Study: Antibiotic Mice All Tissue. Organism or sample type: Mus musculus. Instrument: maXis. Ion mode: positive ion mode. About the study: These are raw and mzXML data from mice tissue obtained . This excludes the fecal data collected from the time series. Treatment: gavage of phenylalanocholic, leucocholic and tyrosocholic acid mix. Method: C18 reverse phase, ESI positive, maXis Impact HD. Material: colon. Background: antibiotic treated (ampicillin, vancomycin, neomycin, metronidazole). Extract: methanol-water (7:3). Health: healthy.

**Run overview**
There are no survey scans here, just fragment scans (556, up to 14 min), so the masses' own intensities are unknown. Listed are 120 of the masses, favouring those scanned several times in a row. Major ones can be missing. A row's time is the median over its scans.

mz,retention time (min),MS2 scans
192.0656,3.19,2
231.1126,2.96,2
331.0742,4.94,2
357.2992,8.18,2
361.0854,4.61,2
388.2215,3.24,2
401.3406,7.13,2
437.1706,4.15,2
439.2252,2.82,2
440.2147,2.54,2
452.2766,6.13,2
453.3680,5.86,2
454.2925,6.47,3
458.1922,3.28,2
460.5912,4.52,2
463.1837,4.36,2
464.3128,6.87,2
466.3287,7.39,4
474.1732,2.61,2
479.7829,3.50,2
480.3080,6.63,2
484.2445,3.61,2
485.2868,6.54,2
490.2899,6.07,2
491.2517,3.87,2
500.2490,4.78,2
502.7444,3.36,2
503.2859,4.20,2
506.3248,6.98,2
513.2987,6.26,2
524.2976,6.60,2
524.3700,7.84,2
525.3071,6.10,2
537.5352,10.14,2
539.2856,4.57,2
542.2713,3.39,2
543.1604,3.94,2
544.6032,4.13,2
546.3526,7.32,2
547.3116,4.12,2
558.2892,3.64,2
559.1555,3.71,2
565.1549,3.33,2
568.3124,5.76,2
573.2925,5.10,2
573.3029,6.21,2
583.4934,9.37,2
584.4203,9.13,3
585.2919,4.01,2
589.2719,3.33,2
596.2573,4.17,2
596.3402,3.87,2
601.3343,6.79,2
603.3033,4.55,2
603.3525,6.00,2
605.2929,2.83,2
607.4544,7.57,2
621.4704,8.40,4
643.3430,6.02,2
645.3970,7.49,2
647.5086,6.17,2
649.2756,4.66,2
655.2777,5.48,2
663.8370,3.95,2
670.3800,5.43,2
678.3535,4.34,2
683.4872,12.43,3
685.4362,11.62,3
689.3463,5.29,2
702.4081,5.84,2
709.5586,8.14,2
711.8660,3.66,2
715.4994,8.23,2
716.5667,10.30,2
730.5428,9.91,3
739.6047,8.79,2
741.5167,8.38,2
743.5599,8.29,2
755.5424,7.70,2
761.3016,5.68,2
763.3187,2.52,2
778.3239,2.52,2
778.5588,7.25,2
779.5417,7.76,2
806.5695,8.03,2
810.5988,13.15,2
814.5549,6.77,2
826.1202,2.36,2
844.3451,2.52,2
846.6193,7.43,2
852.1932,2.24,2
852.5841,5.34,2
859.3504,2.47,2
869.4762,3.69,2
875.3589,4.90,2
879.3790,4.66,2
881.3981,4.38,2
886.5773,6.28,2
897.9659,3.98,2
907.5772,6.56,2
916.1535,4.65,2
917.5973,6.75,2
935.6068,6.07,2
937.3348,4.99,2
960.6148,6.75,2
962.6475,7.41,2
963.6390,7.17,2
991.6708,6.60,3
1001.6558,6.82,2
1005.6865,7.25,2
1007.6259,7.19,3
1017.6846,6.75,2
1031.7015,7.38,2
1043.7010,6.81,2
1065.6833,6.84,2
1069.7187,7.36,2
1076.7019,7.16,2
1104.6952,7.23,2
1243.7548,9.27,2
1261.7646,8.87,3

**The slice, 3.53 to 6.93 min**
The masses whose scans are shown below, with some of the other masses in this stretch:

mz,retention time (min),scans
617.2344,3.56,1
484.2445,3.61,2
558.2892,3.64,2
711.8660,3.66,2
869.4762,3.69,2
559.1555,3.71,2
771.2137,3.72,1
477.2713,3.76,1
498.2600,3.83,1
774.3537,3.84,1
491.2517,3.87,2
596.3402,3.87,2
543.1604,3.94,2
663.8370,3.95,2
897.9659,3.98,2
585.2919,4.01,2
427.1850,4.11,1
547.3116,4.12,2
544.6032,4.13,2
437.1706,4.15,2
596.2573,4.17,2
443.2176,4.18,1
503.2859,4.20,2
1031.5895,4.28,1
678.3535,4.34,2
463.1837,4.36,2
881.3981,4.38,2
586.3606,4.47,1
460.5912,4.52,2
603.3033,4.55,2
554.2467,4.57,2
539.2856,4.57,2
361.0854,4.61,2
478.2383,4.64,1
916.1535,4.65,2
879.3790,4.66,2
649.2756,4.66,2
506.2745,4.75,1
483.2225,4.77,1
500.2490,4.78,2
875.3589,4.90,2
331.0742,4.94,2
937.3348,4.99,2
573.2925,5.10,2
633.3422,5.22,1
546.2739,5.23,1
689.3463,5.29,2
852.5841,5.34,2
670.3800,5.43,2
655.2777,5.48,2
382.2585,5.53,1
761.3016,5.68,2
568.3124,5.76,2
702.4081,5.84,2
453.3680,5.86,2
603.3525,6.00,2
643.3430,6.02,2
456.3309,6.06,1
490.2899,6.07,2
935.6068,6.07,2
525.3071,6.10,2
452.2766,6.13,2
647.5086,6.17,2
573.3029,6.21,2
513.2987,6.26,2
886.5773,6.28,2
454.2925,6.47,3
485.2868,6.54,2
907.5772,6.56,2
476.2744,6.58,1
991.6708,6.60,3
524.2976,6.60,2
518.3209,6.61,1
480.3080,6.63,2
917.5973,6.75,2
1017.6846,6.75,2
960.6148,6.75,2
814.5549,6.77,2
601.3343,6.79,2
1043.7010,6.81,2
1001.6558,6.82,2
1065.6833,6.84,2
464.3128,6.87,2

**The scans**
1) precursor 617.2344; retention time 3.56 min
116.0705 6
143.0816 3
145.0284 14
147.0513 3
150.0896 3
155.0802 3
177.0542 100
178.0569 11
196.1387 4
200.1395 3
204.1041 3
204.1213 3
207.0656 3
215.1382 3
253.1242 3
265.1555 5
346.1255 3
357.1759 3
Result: Likely formula C30H36N2O12 ([M+H]+, ion C30H37N2O12+). (p = 0.91).
Peaks:
116.0705 C5H10NO2+
145.0284 C9H5O2+
177.0542 C10H9O3+
Ranked candidates for C30H36N2O12 [M+H]+:
COc1cc(C=CC(=O)NCCCCNC(=O)C=Cc2ccc(OC3OC(C(=O)O)C(O)C(O)C3O)c(OC)c2)ccc1O (in silico), p=0.20
none of these, p=0.80

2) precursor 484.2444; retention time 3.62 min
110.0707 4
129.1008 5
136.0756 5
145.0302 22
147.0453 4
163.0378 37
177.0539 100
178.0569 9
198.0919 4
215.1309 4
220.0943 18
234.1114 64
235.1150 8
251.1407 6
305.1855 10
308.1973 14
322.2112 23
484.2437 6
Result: The ion is C26H34N3O6+. (p = 1.00).
Peaks:
110.0707 C5H8N3+
136.0756 C8H10NO+
163.0378 C9H7O3+
177.0539 C10H9O3+
234.1114 C13H16NO3+
305.1855 C17H25N2O3+
322.2112 C17H28N3O3+
484.2437 precursor

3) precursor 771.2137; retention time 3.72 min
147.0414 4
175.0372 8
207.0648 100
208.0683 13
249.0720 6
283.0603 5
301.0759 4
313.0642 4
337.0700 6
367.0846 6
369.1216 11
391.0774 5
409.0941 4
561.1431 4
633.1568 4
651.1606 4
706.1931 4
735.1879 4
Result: The ion is C37H39O18+. (p = 1.00).
Peaks:
207.0648 C11H11O4+
283.0603 C16H11O5+
337.0700 C19H13O6+
561.1431 C23H29O16+
735.1879 C37H35O16+ (2 H2O lost)

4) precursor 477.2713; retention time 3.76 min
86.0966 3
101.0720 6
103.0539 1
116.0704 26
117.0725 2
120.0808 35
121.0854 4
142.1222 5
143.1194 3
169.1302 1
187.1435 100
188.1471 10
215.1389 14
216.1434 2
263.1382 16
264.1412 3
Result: Likely formula C24H36N4O6 ([M+H]+, ion C24H37N4O6+). (p = 0.96). Class: Polypeptides.
Peaks:
116.0704 C5H10NO2+
120.0808 C8H10N+
142.1222 C8H16NO+
187.1435 C9H19N2O2+
215.1389 C10H19N2O3+
263.1382 C14H19N2O3+
Ranked candidates for C24H36N4O6 [M+H]+:
CCC(C)C(NC(=O)C(N)C(C)O)C(=O)NC(Cc1ccccc1)C(=O)N1CCCC1C(=O)O (in silico), p=0.19
CC(C)CC(NC(=O)C(N)C(C)O)C(=O)NC(Cc1ccccc1)C(=O)N1CCCC1C(=O)O (in silico), p=0.03
none of these, p=0.78

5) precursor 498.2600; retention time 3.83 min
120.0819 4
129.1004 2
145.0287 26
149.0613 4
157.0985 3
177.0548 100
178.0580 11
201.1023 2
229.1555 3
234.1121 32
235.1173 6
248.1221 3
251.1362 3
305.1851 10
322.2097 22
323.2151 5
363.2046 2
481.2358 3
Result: Level 3: C27H35N3O6 | [M+H]+ | Di-feruloyl-spermidine or isomer | COc1cc(C=CC(=O)NCCCCNCCCNC(=O)C=Cc2ccc(O)c(OC)c2)ccc1O. Compound class: Benzenoids / Phenols.
Peaks:
145.0287 C9H5O2+
177.0548 C10H9O3+
234.1121 C13H16NO3+
305.1851 C17H25N2O3+

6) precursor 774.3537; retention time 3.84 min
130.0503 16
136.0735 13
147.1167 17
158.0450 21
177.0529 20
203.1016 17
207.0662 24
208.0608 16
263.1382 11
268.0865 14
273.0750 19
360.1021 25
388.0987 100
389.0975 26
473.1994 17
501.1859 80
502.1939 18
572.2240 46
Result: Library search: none. Formula: undetermined. Low-mass fragments fit 147.1167 C11H15+.

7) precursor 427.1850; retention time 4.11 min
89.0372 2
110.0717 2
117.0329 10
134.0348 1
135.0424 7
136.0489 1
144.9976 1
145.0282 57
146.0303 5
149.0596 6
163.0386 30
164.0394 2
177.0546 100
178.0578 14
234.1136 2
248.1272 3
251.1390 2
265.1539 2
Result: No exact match. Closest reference: Feruloylputrescine, COc1cc(C=CC(=O)NCCCCN)ccc1O ([M+H]+ 265.1547), shifted by +162.0317 (+C9H6O3). (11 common, 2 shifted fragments) Ion C23H27N2O6+, neutral C23H26N2O6. Most simply a caffeoyl group added, position undetermined. Treat the relationship as a lead only.
Peaks:
117.0329 C8H5O+
145.0282 C9H5O2+
149.0596 C9H9O2+
177.0546 C10H9O3+
248.1272 C14H18NO3+
251.1390 C13H19N2O3+
265.1539 C14H21N2O3+

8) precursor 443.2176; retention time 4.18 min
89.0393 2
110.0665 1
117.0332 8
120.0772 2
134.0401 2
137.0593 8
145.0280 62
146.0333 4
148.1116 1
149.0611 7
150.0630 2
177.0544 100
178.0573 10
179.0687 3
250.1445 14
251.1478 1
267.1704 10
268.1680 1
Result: The ion is C24H31N2O6+. (p = 0.95). Class: Cinnamic acids and derivatives.
Peaks:
117.0332 C8H5O+
137.0593 C8H9O2+
145.0280 C9H5O2+
177.0544 C10H9O3+
267.1704 C14H23N2O3+

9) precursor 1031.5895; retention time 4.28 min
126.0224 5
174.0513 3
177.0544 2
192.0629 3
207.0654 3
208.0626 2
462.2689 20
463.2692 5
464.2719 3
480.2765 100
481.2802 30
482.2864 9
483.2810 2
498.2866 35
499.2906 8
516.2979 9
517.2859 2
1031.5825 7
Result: The ion is C52H91N2O14S2+. (p = 1.00). Class: Steroids and steroid derivatives.
Peaks:
126.0224 C2H8NO3S+
480.2765 C26H42NO5S+
516.2979 C26H46NO7S+
1031.5825 precursor

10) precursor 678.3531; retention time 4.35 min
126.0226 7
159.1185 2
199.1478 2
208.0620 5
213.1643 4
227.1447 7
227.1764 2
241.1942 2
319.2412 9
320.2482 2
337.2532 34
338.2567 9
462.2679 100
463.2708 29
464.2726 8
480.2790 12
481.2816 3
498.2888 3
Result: Likely formula C32H55NO12S ([M+H]+, ion C32H56NO12S+). (p = 0.95). Class: Steroids and steroid derivatives.
Peaks:
126.0226 C2H8NO3S+
213.1643 C16H21+
319.2412 C24H31+
462.2679 C22H40NO9+
480.2790 C22H42NO10+
Ranked candidates for C32H55NO12S [M+H]+:
CC(CCC(=O)NCCS(=O)(=O)O)C1CCC2C3C(O)CC4CC(OC5OC(CO)C(O)C(O)C5O)CCC4(C)C3CC(O)C12C, p=0.43
none of these, p=0.57

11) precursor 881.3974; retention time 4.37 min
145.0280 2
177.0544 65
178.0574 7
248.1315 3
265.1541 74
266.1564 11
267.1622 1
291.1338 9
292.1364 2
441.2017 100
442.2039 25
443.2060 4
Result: The ion is C48H57N4O12+. (p = 0.97).
Peaks:
177.0544 C10H9O3+
265.1541 C14H21N2O3+
291.1338 C15H19N2O4+
441.2017 C24H29N2O6+

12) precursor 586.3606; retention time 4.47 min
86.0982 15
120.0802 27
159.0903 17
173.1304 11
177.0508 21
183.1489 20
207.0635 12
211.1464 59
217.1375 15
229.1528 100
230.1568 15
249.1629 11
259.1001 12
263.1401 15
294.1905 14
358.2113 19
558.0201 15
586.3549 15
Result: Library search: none. Formula: undetermined. Low-mass fragments fit 120.0802 C8H10N+. Often a marker: 120.0802 (phenylalanine immonium); isomers are possible.

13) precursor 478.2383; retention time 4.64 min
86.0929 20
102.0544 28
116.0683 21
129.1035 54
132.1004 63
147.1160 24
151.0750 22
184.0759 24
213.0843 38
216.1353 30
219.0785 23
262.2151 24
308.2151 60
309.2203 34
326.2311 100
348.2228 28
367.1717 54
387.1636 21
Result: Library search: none. Formula: undetermined. Low-mass fragments fit 147.1160 C11H15+, 102.0544 C4H8NO2+.

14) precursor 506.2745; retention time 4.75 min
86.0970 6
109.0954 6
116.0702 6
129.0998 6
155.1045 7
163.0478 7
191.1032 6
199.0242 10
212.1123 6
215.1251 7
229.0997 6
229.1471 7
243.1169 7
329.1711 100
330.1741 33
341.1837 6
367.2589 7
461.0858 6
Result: C26H35F3N5O2+ fits the precursor's mass; [M+H]+ of C26H34F3N5O2. Structure not assigned.
Peaks:
86.0970 C5H12N+
116.0702 C5H10NO2+
155.1045 C7H14F3+
163.0478 C6H6F3N2+
191.1032 C10H14F3+
215.1251 C9H18F3O2+
229.1471 C7H19F2N4O2+
367.2589 C23H34F3+

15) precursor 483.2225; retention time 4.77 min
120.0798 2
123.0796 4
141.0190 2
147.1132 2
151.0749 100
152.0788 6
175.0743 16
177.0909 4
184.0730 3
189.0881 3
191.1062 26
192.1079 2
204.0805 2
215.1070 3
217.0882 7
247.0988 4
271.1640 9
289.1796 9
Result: Likely formula C24H34O10 ([M+H]+, ion C24H35O10+). (p = 0.91).
Peaks:
151.0749 C9H11O2+
175.0743 C11H11O2+
191.1062 C12H15O2+
289.1796 C18H25O3+

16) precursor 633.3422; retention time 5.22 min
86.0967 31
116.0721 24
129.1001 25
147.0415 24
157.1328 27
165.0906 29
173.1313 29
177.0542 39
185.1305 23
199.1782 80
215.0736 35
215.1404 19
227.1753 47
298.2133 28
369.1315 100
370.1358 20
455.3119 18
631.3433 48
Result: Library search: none. Formula: undetermined. Low-mass fragments fit 157.1328 C8H17N2O+, 86.0967 C5H12N+. Often a marker: 86.0967 (leucine or isoleucine immonium); isomers are possible.

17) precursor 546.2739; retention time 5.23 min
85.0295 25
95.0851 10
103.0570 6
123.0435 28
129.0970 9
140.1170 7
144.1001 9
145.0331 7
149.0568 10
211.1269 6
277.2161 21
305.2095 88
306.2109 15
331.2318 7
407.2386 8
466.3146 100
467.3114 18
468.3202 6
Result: Likely formula C26H43NO9S ([M+H]+, ion C26H44NO9S+). (p = 0.90).
Peaks:
95.0851 C7H11+
103.0570 C5H11S+
123.0435 C7H7O2+
277.2161 C18H29O2+
305.2095 C19H29O3+
466.3146 C26H44NO6+ (SO3 lost)
Ranked candidates for C26H43NO9S [M+H]+:
C[N+](C)(C)CC(CC(=O)[O-])OC(=O)CCCCCCCCCCCCc1cc(O)cc(OS(=O)(=O)O)c1 (in silico), p=0.22
none of these, p=0.78

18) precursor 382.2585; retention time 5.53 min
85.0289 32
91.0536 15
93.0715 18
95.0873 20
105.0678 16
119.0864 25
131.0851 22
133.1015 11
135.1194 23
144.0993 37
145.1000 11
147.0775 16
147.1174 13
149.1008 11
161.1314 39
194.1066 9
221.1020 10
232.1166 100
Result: The ion is C21H36NO5+. (p = 0.96).
Peaks:
85.0289 C4H5O2+
91.0536 C7H7+
131.0851 C10H11+
133.1015 C10H13+
147.1174 C11H15+
161.1314 C12H17+
232.1166 C10H18NO5+
Ranked candidates for C21H32O5 [M+NH4]+:
Aulacocarpine a, COC(=O)C(=CCC1C2(CCC3C(C)(C)C(O)CCC13C)CO2)C1CO1, p=0.15
C=C1CCC2C(C)(CCC(C)(O)C2(C)CO)C1CC=C1C(=O)OCC1O, p=0.06
C=C1C(C)CC2C(C)(CO)C(O)CCC2(C)C1CC=C1C(=O)OCC1O, p=0.03
none of these, p=0.76

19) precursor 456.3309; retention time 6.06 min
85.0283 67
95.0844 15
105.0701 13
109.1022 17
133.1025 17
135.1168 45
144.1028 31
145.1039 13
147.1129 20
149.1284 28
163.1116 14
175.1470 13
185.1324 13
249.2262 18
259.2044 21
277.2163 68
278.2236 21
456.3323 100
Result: CAR 18:2;O2, C25H45NO6, [M+H]+; acylcarnitine by its class-specific fragments. The places of the oxygens and of any double bond are not determined.
Peaks:
85.0283 C4H5O2+
95.0844 C7H11+
105.0701 C8H9+
135.1168 C10H15+
163.1116 C11H15O+
175.1470 C13H19+
185.1324 C14H17+
277.2163 C18H29O2+
278.2236 C18H30O2+•
456.3323 precursor

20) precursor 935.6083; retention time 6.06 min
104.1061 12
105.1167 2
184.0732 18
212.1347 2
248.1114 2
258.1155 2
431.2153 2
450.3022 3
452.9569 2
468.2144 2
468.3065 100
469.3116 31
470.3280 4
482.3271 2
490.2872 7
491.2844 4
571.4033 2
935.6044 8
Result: The ion is C44H93N2O14P2+. (p = 0.98). Class: Glycerophospholipids.
Peaks:
104.1061 C5H14NO+
184.0732 C5H15NO4P+
468.3065 C22H47NO7P+
935.6044 precursor

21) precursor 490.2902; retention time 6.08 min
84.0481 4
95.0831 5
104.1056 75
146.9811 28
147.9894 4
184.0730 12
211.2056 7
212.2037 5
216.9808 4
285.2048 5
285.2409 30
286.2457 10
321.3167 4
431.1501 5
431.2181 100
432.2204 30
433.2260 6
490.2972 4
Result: Tentatively the lipid LPC 14:0 (C22H46NO7P, [M+Na]+).

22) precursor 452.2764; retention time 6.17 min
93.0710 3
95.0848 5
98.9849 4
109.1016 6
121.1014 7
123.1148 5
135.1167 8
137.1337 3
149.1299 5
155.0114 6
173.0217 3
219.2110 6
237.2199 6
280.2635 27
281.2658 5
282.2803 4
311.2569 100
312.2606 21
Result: LPE 16:1, C21H42NO7P, [M+H]+; lysophosphatidylethanolamine by its class-specific fragments. Double-bond position and branching are not determined.
Peaks:
95.0848 C7H11+
109.1016 C8H13+
121.1014 C9H13+
135.1167 C10H15+
219.2110 C16H27+
237.2199 C16H29O+
280.2635 C18H34NO+
311.2569 C19H35O3+

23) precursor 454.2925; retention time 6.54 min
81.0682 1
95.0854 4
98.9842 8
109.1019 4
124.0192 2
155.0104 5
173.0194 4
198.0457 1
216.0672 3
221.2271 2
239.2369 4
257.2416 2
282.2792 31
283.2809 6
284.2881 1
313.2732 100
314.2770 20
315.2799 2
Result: Level 3: LPE 16:0 | C21H44NO7P | [M+H]+.
Peaks:
95.0854 C7H11+
98.9842 H4O4P+
155.0104 C3H8O5P+
239.2369 C16H31O+
282.2792 C18H36NO+
313.2732 C19H37O3+

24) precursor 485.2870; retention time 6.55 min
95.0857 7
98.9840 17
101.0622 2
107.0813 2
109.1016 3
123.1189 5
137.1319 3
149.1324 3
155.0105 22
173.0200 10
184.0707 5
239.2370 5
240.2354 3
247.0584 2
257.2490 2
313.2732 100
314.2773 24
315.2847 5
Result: C22H45O9P, [M+H]+: LPG 16:0 or an isomer (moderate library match). The spectrum gives chain length, not branching or attachment site. Class: lysophosphatidylglycerol.
Peaks:
109.1016 C8H13+
155.0105 C3H8O5P+
173.0200 C3H10O6P+
239.2370 C16H31O+
313.2732 C19H37O3+

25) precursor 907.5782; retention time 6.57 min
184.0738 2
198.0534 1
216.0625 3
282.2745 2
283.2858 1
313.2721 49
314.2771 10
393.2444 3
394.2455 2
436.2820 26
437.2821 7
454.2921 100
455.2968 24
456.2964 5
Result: The ion is C42H89N2O14P2+. (p = 1.00). Class: Glycerophospholipids.
Peaks:
313.2721 C19H37O3+
436.2820 C21H43NO6P+
454.2921 C21H45NO7P+

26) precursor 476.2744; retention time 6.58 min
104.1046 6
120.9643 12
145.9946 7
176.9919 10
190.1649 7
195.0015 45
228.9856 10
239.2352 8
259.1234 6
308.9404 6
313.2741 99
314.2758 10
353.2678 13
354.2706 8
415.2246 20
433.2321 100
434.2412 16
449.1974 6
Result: Tentatively the lipid LPE 16:0 (C21H44NO7P, [M+Na]+). (p = 0.65).
Peaks:
176.9919 C3H7NaO5P+
195.0015 C3H9NaO6P+
313.2741 C19H37O3+
433.2321 C19H39NaO7P+ (C2H5N lost)

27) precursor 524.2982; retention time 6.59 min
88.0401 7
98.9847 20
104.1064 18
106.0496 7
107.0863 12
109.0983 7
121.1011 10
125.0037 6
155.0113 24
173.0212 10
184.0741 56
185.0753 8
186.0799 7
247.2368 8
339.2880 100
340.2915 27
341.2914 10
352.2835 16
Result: [M+H]+ of LPS 18:1, C24H46NO9P. (p = 0.94).
Peaks:
88.0401 C3H6NO2+
98.9847 H4O4P+
104.1064 C5H14NO+
106.0496 C3H8NO3+
107.0863 C8H11+
121.1011 C9H13+
173.0212 C3H10O6P+
339.2880 C21H39O3+
352.2835 C21H38NO3+

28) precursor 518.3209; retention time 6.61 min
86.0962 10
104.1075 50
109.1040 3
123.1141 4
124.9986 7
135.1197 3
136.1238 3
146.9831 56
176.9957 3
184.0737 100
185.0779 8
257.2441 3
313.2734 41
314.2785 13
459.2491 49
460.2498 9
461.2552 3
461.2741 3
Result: The ion is C24H50NNaO7P+. (p = 1.00). Class: Glycerophospholipids.
Peaks:
86.0962 C5H12N+
104.1075 C5H14NO+
146.9831 C4H4O4P+
313.2734 C19H37O3+

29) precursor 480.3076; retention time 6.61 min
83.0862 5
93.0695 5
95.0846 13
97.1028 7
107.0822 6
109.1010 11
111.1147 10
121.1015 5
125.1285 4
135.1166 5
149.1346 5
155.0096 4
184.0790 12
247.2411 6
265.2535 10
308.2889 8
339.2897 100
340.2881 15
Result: The ion is C23H47NO7P+. (p = 1.00). Class: Glycerophospholipids.
Peaks:
83.0862 C6H11+
93.0695 C7H9+
95.0846 C7H11+
109.1010 C8H13+
121.1015 C9H13+
135.1166 C10H15+
155.0096 C3H8O5P+
247.2411 C18H31+
339.2897 C21H39O3+

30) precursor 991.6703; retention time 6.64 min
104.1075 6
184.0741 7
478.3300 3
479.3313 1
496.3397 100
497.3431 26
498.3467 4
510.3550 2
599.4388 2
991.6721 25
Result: The ion is C48H101N2O14P2+. (p = 0.98). Class: Glycerophospholipids.
Peaks:
104.1075 C5H14NO+
991.6721 precursor

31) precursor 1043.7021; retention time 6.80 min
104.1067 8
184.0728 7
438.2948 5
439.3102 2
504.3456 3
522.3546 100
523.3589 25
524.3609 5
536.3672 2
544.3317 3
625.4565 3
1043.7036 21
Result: The ion is C52H105N2O14P2+. Some main peaks are unassigned, so the spectrum may be mixed.

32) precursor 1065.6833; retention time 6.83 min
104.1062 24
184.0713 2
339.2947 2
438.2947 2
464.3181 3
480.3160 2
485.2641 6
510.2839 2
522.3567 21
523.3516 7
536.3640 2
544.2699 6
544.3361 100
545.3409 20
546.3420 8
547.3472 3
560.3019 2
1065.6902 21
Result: The ion is C52H104N2NaO14P2+. Some main peaks are unassigned, so the spectrum may be mixed.

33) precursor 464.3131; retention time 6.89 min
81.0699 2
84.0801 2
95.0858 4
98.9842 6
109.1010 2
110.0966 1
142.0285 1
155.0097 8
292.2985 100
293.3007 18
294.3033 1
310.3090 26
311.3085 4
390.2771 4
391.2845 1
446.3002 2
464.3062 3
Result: Likely formula C23H46NO6P ([M+H]+, ion C23H47NO6P+). (p = 0.99). Class: Glycerophospholipids.
Peaks:
95.0858 C7H11+
98.9842 H4O4P+
155.0097 C3H8O5P+
292.2985 C20H38N+
310.3090 C20H40NO+
390.2771 C20H41NO4P+ (C3H6O2 lost)
Ranked candidates for C23H46NO6P [M+H]+:
CCCCCC=CCC=CCCCCCCCCNCCOP(=O)(O)OCC(O)CO (in silico), p=0.14
none of these, p=0.86

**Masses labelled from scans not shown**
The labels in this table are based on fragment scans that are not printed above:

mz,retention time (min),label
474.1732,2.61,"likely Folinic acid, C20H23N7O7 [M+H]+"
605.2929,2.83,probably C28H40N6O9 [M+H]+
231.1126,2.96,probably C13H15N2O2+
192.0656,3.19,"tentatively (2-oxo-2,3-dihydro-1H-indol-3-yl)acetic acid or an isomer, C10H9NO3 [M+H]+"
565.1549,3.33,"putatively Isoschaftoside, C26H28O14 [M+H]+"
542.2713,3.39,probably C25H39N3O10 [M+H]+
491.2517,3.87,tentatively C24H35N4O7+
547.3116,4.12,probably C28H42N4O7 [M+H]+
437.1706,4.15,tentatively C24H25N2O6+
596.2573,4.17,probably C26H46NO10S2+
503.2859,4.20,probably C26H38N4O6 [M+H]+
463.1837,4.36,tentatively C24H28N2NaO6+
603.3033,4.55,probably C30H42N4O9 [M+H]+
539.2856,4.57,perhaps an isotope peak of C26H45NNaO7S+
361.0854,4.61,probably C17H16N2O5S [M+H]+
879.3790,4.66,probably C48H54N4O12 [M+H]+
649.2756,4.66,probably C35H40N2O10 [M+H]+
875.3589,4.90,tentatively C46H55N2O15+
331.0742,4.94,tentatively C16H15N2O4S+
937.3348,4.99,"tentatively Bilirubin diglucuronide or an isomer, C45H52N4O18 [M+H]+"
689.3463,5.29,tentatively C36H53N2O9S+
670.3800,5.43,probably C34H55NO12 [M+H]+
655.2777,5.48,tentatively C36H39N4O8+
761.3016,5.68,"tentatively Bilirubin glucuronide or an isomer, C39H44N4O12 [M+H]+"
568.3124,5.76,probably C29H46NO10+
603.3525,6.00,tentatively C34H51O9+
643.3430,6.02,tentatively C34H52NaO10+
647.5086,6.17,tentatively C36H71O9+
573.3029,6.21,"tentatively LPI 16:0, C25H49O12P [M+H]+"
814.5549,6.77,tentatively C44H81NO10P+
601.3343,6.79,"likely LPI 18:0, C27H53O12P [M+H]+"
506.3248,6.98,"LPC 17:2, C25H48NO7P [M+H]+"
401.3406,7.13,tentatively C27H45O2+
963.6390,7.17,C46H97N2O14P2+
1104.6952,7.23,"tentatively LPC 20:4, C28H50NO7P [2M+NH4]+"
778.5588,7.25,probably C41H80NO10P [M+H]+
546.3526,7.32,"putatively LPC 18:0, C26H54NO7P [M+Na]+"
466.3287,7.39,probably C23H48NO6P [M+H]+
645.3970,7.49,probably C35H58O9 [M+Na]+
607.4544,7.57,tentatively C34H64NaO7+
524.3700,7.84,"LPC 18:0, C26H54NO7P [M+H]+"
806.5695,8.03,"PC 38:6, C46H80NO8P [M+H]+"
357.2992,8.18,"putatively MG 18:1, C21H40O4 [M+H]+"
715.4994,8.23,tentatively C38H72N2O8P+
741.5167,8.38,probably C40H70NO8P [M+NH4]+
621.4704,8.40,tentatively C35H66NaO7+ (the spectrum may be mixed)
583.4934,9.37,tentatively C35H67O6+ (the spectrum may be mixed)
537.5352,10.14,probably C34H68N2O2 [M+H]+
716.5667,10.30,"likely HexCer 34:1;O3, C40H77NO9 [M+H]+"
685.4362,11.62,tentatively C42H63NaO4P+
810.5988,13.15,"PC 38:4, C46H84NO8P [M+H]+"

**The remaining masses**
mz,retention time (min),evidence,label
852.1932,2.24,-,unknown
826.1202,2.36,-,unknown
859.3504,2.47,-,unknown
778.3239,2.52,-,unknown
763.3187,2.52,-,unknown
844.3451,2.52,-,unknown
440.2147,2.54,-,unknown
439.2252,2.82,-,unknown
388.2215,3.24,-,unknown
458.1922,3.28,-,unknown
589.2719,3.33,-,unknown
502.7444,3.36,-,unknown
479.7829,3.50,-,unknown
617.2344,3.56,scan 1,probably C30H36N2O12 [M+H]+
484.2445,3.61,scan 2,C26H34N3O6+
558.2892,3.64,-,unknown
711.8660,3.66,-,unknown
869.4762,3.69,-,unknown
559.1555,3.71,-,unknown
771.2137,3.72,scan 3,C37H39O18+
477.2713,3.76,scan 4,probably C24H36N4O6 [M+H]+
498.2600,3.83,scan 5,"tentatively Di-feruloyl-spermidine or an isomer, C27H35N3O6 [M+H]+"
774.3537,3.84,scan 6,unknown
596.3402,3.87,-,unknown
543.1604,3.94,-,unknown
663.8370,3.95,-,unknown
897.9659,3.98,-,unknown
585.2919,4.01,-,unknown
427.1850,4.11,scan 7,probably C23H26N2O6 [M+H]+
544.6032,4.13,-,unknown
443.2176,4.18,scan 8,C24H31N2O6+
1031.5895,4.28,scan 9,C52H91N2O14S2+
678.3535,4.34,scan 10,probably C32H55NO12S [M+H]+
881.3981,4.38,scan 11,C48H57N4O12+
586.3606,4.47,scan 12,unknown
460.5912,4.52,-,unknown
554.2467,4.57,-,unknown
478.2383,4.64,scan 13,unknown
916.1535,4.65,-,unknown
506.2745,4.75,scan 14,probably C26H34F3N5O2 [M+H]+
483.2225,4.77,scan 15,probably C24H34O10 [M+H]+
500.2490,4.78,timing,probably [M+NH4]+ of the molecule that gives 483.2225 (C24H34O10)
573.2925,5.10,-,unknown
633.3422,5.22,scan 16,unknown
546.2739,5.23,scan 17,probably C26H43NO9S [M+H]+
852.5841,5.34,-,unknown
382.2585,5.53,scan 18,C21H36NO5+
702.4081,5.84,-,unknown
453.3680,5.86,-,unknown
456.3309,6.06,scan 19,"CAR 18:2;O2, C25H45NO6 [M+H]+"
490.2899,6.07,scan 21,"tentatively LPC 14:0, C22H46NO7P [M+Na]+"
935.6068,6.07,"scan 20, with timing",probably [2M+H]+ of the molecule that gives 490.2899 (tentatively LPC 14:0)
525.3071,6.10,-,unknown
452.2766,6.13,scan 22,"LPE 16:1, C21H42NO7P [M+H]+"
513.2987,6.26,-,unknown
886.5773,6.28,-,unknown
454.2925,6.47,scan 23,"LPE 16:0, C21H44NO7P [M+H]+"
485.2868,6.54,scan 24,"tentatively LPG 16:0 or an isomer, C22H45O9P [M+H]+"
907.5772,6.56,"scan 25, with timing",probably [2M+H]+ of the molecule that gives 476.2744 (tentatively LPE 16:0)
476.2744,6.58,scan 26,"tentatively LPE 16:0, C21H44NO7P [M+Na]+"
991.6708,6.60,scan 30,C48H101N2O14P2+
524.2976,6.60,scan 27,"LPS 18:1, C24H46NO9P [M+H]+"
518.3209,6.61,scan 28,C24H50NNaO7P+
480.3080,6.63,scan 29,C23H47NO7P+
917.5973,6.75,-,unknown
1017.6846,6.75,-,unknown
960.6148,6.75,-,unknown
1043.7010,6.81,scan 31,probably C52H105N2O14P2+ (the spectrum may be mixed)
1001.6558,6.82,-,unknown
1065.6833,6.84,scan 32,probably C52H104N2NaO14P2+ (the spectrum may be mixed)
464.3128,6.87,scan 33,probably C23H46NO6P [M+H]+
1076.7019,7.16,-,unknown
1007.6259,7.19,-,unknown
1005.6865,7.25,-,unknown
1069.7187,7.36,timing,probably [2M+Na]+ of the molecule that gives 546.3526 (putatively LPC 18:0)
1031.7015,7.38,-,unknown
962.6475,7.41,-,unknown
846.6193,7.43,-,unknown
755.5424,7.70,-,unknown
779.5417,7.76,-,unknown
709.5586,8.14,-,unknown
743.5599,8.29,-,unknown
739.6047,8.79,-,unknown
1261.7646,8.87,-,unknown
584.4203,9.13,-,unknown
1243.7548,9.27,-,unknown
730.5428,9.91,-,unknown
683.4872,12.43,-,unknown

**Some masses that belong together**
- At 4.77 min, 2 masses probably come from one molecule, C24H34O10: 483.2225 [M+H]+ and 500.2490 [M+NH4]+.
- At 6.07 min, 2 masses probably come from one molecule, tentatively LPC 14:0 (C22H46NO7P): 490.2899 [M+Na]+ and 935.6068 [2M+H]+.
- At 6.58 min, 2 masses probably come from one molecule, tentatively LPE 16:0 (C21H44NO7P): 476.2744 [M+Na]+ and 907.5772 [2M+H]+.
- At 7.32 min, 2 masses probably come from one molecule, putatively LPC 18:0 (C26H54NO7P): 546.3526 [M+Na]+ and 1069.7187 [2M+Na]+.